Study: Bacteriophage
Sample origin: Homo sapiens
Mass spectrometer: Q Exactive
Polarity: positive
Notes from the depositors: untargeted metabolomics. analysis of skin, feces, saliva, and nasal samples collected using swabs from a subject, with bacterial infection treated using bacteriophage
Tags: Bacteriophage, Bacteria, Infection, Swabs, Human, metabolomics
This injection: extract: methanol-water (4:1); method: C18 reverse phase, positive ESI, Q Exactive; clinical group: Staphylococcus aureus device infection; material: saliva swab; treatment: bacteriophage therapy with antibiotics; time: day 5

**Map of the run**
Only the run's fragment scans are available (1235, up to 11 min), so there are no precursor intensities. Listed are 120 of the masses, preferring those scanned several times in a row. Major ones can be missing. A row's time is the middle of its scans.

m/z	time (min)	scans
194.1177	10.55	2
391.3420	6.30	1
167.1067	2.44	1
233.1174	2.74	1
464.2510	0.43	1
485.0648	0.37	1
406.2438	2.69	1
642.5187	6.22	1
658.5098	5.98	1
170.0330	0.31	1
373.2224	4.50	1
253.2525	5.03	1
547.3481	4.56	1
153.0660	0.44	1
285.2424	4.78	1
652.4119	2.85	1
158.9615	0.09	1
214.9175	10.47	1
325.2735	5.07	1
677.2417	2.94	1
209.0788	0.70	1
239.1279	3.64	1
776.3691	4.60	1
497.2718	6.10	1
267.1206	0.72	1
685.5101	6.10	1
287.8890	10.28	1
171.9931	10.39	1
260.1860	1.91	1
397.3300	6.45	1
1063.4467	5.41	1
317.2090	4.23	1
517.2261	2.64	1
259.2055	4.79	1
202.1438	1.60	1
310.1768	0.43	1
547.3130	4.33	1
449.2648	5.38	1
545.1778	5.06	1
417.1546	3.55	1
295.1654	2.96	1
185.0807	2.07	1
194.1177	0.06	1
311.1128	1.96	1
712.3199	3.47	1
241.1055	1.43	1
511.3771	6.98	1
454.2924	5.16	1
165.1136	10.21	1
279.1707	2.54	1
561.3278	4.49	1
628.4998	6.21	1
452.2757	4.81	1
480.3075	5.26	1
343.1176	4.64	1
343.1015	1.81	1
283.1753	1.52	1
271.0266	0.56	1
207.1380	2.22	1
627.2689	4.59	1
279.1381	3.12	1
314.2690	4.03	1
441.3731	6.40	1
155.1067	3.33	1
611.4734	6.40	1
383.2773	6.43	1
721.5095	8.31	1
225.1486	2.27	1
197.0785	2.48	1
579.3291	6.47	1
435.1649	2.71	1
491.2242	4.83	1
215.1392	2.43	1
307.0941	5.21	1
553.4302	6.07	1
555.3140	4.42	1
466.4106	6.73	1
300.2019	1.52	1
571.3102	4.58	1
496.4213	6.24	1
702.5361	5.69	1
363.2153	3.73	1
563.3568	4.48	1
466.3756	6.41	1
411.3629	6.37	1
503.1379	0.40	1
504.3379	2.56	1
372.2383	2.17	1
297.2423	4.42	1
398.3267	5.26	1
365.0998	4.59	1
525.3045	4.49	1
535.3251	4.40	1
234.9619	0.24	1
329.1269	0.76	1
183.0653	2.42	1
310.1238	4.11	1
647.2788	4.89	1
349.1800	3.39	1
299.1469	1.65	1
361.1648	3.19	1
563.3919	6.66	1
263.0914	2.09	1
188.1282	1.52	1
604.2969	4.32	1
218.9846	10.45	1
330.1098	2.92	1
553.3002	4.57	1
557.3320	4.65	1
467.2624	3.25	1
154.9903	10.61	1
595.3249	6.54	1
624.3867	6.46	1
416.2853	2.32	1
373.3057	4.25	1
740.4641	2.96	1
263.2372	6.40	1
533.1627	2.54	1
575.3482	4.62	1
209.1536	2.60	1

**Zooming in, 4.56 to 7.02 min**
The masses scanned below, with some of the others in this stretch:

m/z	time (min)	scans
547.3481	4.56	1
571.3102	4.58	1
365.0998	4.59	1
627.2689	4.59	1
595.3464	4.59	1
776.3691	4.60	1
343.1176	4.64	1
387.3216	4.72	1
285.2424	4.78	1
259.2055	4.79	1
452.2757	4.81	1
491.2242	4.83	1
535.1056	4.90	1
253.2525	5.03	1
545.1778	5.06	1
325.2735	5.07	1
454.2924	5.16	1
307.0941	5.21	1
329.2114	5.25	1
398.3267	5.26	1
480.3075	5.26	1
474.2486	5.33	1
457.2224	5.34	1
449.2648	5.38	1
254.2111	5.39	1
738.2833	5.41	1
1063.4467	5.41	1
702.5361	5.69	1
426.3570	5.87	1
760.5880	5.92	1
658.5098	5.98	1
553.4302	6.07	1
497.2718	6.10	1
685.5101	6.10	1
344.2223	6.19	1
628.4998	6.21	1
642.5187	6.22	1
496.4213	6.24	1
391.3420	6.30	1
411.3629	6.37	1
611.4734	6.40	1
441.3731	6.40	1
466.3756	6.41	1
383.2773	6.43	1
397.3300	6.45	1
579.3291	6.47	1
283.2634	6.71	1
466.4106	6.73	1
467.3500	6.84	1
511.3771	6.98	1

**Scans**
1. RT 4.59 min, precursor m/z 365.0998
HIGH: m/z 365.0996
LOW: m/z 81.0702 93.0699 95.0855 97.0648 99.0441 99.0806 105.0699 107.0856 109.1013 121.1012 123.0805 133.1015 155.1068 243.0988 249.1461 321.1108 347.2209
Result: Ion formula probably C19H18NaO6+. (p = 0.76).
Assigned peaks: 81.0702 C6H9+ | 93.0699 C7H9+ | 95.0855 C7H11+ | 97.0648 C6H9O+ | 99.0441 C5H7O2+ | 99.0806 C6H11O+ | 105.0699 C8H9+ | 107.0856 C8H11+ | 109.1013 C8H13+ | 121.1012 C9H13+ | 123.0805 C8H11O+ | 133.1015 C10H13+ | 321.1108 C18H18NaO4+ (loss of CO2) | 365.0996 C19H18NaO6+ precursor

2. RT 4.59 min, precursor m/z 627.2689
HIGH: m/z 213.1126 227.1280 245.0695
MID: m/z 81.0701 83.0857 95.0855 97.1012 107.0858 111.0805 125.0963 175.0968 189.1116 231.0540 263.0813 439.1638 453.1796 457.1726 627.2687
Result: Fragments with one fitting formula: 125.0963 C8H13O+, 111.0805 C7H11O+, 107.0858 C8H11+, 97.1012 C7H13+, 95.0855 C7H11+, 83.0857 C6H11+, 81.0701 C6H9+. No formula scored well. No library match.

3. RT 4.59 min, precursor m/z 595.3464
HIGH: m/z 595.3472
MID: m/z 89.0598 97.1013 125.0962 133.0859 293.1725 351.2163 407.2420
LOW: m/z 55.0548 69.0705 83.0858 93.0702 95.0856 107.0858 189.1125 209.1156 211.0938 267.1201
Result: Ion formula probably C32H51O10+. This scan alone may not settle the call. (p = 0.60).
Assigned peaks: 55.0548 C4H7+ | 69.0705 C5H9+ | 83.0858 C6H11+ | 89.0598 C4H9O2+ | 93.0702 C7H9+ | 95.0856 C7H11+ | 97.1013 C7H13+ | 107.0858 C8H11+ | 125.0962 C8H13O+ | 133.0859 C6H13O3+ | 189.1125 C9H17O4+ | 351.2163 C20H31O5+ | 407.2420 C23H35O6+ | 595.3472 C32H51O10+ precursor

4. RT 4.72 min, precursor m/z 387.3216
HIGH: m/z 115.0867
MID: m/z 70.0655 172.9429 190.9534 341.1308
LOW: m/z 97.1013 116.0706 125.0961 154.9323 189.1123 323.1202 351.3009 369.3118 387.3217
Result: Ion formula C21H43N2O4+; adduct and structure open. (p = 1.00). Class: Carboxylic acids and derivatives.
Assigned peaks: 70.0655 C4H8N+ | 97.1013 C7H13+ | 115.0867 C5H11N2O+ | 116.0706 C5H10NO2+ | 125.0961 C8H13O+ | 189.1123 C9H17O4+ | 351.3009 C21H39N2O2+ (loss of 2 H2O) | 369.3118 C21H41N2O3+ (loss of H2O) | 387.3217 C21H43N2O4+ precursor

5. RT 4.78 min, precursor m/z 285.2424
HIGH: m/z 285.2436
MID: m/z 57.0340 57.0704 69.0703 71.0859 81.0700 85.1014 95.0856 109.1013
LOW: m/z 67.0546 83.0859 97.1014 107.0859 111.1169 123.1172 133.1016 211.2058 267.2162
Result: [M+H-H2O]+ of MG 14:0, C17H34O4; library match, given at the level the spectrum supports. Class: monoacylglycerol.
Assigned peaks: 57.0340 C3H5O+ | 57.0704 C4H9+ | 67.0546 C5H7+ | 69.0703 C5H9+ | 71.0859 C5H11+ | 81.0700 C6H9+ | 83.0859 C6H11+ | 85.1014 C6H13+ | 95.0856 C7H11+ | 97.1014 C7H13+ | 109.1013 C8H13+ | 111.1169 C8H15+ | 123.1172 C9H15+ | 211.2058 C14H27O+ (loss of C3H6O2) | 285.2436 C17H33O3+ precursor

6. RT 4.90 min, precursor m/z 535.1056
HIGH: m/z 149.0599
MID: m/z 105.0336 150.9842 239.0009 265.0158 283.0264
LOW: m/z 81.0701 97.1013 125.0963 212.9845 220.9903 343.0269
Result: Fragments with one fitting formula: 125.0963 C8H13O+, 97.1013 C7H13+. No formula scored well. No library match.

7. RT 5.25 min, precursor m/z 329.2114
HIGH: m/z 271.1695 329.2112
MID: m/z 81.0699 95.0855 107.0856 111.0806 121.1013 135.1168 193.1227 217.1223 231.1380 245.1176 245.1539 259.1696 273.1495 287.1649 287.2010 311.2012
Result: Ion formula C21H29O3+; adduct and structure open. (p = 1.00).
Assigned peaks: 81.0699 C6H9+ | 95.0855 C7H11+ | 107.0856 C8H11+ | 111.0806 C7H11O+ | 121.1013 C9H13+ | 135.1168 C10H15+ | 193.1227 C12H17O2+ | 217.1223 C14H17O2+ | 231.1380 C15H19O2+ (loss of C6H10O) | 245.1176 C15H17O3+ (loss of C6H12) | 245.1539 C16H21O2+ (loss of C5H8O) | 259.1696 C17H23O2+ (loss of C4H6O) | 271.1695 C18H23O2+ (loss of C3H6O) | 273.1495 C17H21O3+ (loss of C4H8) | 287.1649 C18H23O3+ (loss of C3H6) | 287.2010 C19H27O2+ (loss of C2H2O) | 311.2012 C21H27O2+ (loss of H2O) | 329.2112 C21H29O3+ precursor

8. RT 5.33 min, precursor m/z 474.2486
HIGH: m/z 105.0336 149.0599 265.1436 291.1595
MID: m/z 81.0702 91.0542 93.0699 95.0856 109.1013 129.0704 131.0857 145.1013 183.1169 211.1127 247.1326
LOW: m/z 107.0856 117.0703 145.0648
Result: Ion C26H36NO7+, likely [M+NH4]+ of C26H32O7; structure open. (p = 0.89).
Assigned peaks: 81.0702 C6H9+ | 91.0542 C7H7+ | 93.0699 C7H9+ | 95.0856 C7H11+ | 105.0336 C7H5O+ | 107.0856 C8H11+ | 109.1013 C8H13+ | 117.0703 C9H9+ | 129.0704 C10H9+ | 131.0857 C10H11+ | 145.0648 C10H9O+ | 145.1013 C11H13+ | 149.0599 C9H9O2+ | 183.1169 C14H15+ | 211.1127 C15H15O+ | 247.1326 C15H19O3+ | 265.1436 C15H21O4+ | 291.1595 C17H23O4+

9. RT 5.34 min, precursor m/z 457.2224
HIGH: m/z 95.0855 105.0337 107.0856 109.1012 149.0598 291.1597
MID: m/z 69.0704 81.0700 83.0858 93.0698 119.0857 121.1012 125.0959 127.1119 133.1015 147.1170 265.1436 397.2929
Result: Elutes with scan 8, and the two masses fit one molecule, C26H32O7, as [M+NH4]+ there and [M+H]+ here. That would make the ion C26H33O7+.
Assigned peaks: 69.0704 C5H9+ | 81.0700 C6H9+ | 83.0858 C6H11+ | 93.0698 C7H9+ | 95.0855 C7H11+ | 105.0337 C7H5O+ | 107.0856 C8H11+ | 109.1012 C8H13+ | 119.0857 C9H11+ | 121.1012 C9H13+ | 125.0959 C8H13O+ | 127.1119 C8H15O+ | 133.1015 C10H13+ | 147.1170 C11H15+ | 149.0598 C9H9O2+ | 265.1436 C15H21O4+ | 291.1597 C17H23O4+

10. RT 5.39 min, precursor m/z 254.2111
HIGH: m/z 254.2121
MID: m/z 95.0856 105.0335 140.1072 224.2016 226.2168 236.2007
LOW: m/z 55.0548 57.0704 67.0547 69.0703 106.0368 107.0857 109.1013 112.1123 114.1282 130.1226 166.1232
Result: Ion formula C15H28NO2+; adduct and structure open. (p = 0.93).
Assigned peaks: 55.0548 C4H7+ | 57.0704 C4H9+ | 67.0547 C5H7+ | 69.0703 C5H9+ | 95.0856 C7H11+ | 105.0335 C7H5O+ | 107.0857 C8H11+ | 109.1013 C8H13+ | 112.1123 C7H14N+ | 114.1282 C7H16N+ | 130.1226 C7H16NO+ | 140.1072 C8H14NO+ | 166.1232 C10H16NO+ (loss of C5H12O) | 224.2016 C14H26NO+ (loss of CH2O) | 226.2168 C14H28NO+ (loss of CO) | 236.2007 C15H26NO+ (loss of H2O) | 254.2121 C15H28NO2+ precursor

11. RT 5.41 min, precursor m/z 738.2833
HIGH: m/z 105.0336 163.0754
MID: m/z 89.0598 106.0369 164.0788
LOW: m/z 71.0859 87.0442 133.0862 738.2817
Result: Fragments with one fitting formula: 133.0862 C6H13O3+, 89.0598 C4H9O2+, 87.0442 C4H7O2+. No formula scored well. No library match.

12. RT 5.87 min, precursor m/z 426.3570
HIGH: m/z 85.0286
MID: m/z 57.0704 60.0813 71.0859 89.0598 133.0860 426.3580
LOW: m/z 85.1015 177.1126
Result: Lipid: CAR 18:1 (C25H47NO4, [M+H]+).
Assigned peaks: 57.0704 C4H9+ | 60.0813 C3H10N+ | 71.0859 C5H11+ | 85.0286 C4H5O2+ | 85.1015 C6H13+ | 426.3580 C25H48NO4+ precursor

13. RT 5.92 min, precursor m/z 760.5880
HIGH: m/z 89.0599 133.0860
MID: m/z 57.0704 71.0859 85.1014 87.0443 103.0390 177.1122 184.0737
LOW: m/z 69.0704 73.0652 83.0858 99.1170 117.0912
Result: Fragments with one fitting formula: 133.0860 C6H13O3+, 117.0912 C6H13O2+, 103.0390 C4H7O3+, 89.0599 C4H9O2+, 87.0443 C4H7O2+, 85.1014 C6H13+, 73.0652 C4H9O+, 71.0859 C5H11+, 69.0704 C5H9+, 57.0704 C4H9+. Often a marker: 133.0860 (polyethylene glycol unit), 89.0599 (polyethylene glycol unit); isomers are possible. No formula scored well. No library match.

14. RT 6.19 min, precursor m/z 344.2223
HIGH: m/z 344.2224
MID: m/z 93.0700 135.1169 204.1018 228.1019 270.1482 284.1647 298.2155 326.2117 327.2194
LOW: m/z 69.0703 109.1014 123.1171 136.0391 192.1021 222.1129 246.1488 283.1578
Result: Ion C21H30NO3+, likely [M+H]+ of C21H29NO3; structure open. (p = 0.92).
Assigned peaks: 69.0703 C5H9+ | 93.0700 C7H9+ | 109.1014 C8H13+ | 123.1171 C9H15+ | 135.1169 C10H15+ | 136.0391 C7H6NO2+ | 192.1021 C11H14NO2+ | 204.1018 C12H14NO2+ | 222.1129 C12H16NO3+ | 228.1019 C14H14NO2+ | 246.1488 C15H20NO2+ (loss of C6H10O) | 270.1482 C17H20NO2+ (loss of C4H10O) | 283.1578 C18H21NO2+• | 284.1647 C18H22NO2+ (loss of C3H8O) | 326.2117 C21H28NO2+ (loss of H2O) | 327.2194 C21H29NO2+• | 344.2224 C21H30NO3+ precursor
Structure candidates for C21H29NO3 [M+H]+, most likely first: C=C(C)C1CCC(C)=CC1c1c(O)cc(CCCCC)c(N=O)c1O: 0.24 | none of these: 0.76

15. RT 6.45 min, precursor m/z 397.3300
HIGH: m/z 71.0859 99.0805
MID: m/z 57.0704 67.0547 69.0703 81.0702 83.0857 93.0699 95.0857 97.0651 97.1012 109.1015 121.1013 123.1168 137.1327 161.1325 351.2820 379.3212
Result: Ion C24H45O4+, likely [M+H]+ of C24H44O4; structure open. Another ion of the same compound would help confirm this. (p = 0.71).
Assigned peaks: 57.0704 C4H9+ | 67.0547 C5H7+ | 69.0703 C5H9+ | 71.0859 C5H11+ | 81.0702 C6H9+ | 83.0857 C6H11+ | 93.0699 C7H9+ | 95.0857 C7H11+ | 97.0651 C6H9O+ | 97.1012 C7H13+ | 99.0805 C6H11O+ | 109.1015 C8H13+ | 121.1013 C9H13+ | 123.1168 C9H15+ | 137.1327 C10H17+ | 161.1325 C12H17+ | 379.3212 C24H43O3+ (loss of H2O)

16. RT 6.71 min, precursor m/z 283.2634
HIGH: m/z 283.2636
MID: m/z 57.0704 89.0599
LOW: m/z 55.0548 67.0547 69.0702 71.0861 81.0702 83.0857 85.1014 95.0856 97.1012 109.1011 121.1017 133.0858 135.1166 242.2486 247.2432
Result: Ion formula C18H35O2+; adduct and structure open. May be an in-source fragment. (p = 1.00).
Assigned peaks: 55.0548 C4H7+ | 57.0704 C4H9+ | 67.0547 C5H7+ | 69.0702 C5H9+ | 71.0861 C5H11+ | 81.0702 C6H9+ | 83.0857 C6H11+ | 85.1014 C6H13+ | 95.0856 C7H11+ | 97.1012 C7H13+ | 109.1011 C8H13+ | 121.1017 C9H13+ | 135.1166 C10H15+ | 247.2432 C18H31+ (loss of 2 H2O) | 283.2636 C18H35O2+ precursor

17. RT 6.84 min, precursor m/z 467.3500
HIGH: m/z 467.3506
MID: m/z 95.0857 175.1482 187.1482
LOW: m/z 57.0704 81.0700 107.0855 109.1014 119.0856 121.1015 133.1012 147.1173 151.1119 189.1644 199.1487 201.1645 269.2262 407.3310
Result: Ion formula C31H47O3+; adduct and structure open. (p = 0.99). Class: Prenol lipids.
Assigned peaks: 57.0704 C4H9+ | 81.0700 C6H9+ | 95.0857 C7H11+ | 107.0855 C8H11+ | 109.1014 C8H13+ | 119.0856 C9H11+ | 121.1015 C9H13+ | 133.1012 C10H13+ | 147.1173 C11H15+ | 151.1119 C10H15O+ | 175.1482 C13H19+ | 187.1482 C14H19+ | 189.1644 C14H21+ | 199.1487 C15H19+ | 201.1645 C15H21+ | 269.2262 C20H29+ | 407.3310 C29H43O+ (loss of C2H4O2) | 467.3506 C31H47O3+ precursor

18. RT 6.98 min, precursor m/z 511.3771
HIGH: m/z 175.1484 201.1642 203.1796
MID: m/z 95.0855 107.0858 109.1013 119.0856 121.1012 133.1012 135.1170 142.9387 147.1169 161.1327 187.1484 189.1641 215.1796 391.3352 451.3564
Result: Ion formula C33H51O4+; adduct and structure open. (p = 1.00). Class: Prenol lipids.
Assigned peaks: 95.0855 C7H11+ | 107.0858 C8H11+ | 109.1013 C8H13+ | 119.0856 C9H11+ | 121.1012 C9H13+ | 133.1012 C10H13+ | 135.1170 C10H15+ | 147.1169 C11H15+ | 161.1327 C12H17+ | 175.1484 C13H19+ | 187.1484 C14H19+ | 189.1641 C14H21+ | 201.1642 C15H21+ | 203.1796 C15H23+ | 215.1796 C16H23+ | 391.3352 C29H43+ | 451.3564 C31H47O2+ (loss of C2H4O2)

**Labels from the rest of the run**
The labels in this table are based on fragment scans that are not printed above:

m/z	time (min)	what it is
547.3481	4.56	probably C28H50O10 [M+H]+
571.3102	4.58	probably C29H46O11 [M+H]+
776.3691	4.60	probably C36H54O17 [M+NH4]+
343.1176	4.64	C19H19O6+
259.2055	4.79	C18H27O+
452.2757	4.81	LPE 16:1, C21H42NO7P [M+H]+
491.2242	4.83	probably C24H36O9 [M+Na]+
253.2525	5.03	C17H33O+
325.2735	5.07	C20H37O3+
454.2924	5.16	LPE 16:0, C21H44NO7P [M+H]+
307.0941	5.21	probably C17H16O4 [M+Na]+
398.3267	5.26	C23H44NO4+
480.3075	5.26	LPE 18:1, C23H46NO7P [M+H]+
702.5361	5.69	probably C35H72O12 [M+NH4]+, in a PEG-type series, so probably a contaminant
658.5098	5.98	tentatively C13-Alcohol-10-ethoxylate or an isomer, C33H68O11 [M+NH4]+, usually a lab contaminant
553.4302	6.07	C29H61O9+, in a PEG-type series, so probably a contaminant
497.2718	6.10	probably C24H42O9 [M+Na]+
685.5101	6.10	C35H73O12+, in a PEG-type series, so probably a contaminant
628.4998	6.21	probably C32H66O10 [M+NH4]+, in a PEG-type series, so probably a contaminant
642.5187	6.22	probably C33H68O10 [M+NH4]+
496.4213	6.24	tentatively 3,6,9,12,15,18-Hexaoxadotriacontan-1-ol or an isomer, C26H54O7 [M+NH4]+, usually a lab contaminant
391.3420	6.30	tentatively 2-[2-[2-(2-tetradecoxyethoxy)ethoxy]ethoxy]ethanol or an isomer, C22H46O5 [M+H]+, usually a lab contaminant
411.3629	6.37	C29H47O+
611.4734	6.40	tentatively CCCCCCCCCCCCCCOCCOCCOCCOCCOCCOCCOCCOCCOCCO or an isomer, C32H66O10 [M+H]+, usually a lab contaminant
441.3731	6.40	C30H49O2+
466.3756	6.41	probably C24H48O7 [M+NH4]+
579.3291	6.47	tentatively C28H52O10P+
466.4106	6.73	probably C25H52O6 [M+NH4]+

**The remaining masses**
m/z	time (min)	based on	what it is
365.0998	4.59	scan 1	tentatively C19H18NaO6+
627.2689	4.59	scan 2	unknown
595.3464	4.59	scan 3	tentatively C32H51O10+
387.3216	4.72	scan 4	C21H43N2O4+
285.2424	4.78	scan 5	putatively MG 14:0, C17H34O4 [M+H-H2O]+
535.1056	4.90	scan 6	unknown
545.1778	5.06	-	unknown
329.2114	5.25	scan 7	C21H29O3+
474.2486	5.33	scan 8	probably C26H32O7 [M+NH4]+
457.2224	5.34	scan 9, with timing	probably [M+H]+ of the molecule that gives 474.2486 (C26H32O7)
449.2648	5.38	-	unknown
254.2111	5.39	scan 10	C15H28NO2+
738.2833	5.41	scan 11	unknown
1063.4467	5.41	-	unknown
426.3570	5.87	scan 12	CAR 18:1, C25H47NO4 [M+H]+
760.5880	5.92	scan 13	unknown
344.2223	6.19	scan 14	probably C21H29NO3 [M+H]+
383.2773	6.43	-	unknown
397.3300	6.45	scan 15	probably C24H44O4 [M+H]+
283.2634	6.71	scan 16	C18H35O2+
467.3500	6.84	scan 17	C31H47O3+
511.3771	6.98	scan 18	C33H51O4+

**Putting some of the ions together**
- At 5.33 min, 2 masses probably come from one molecule, C26H32O7: 474.2486 [M+NH4]+ and 457.2224 [M+H]+.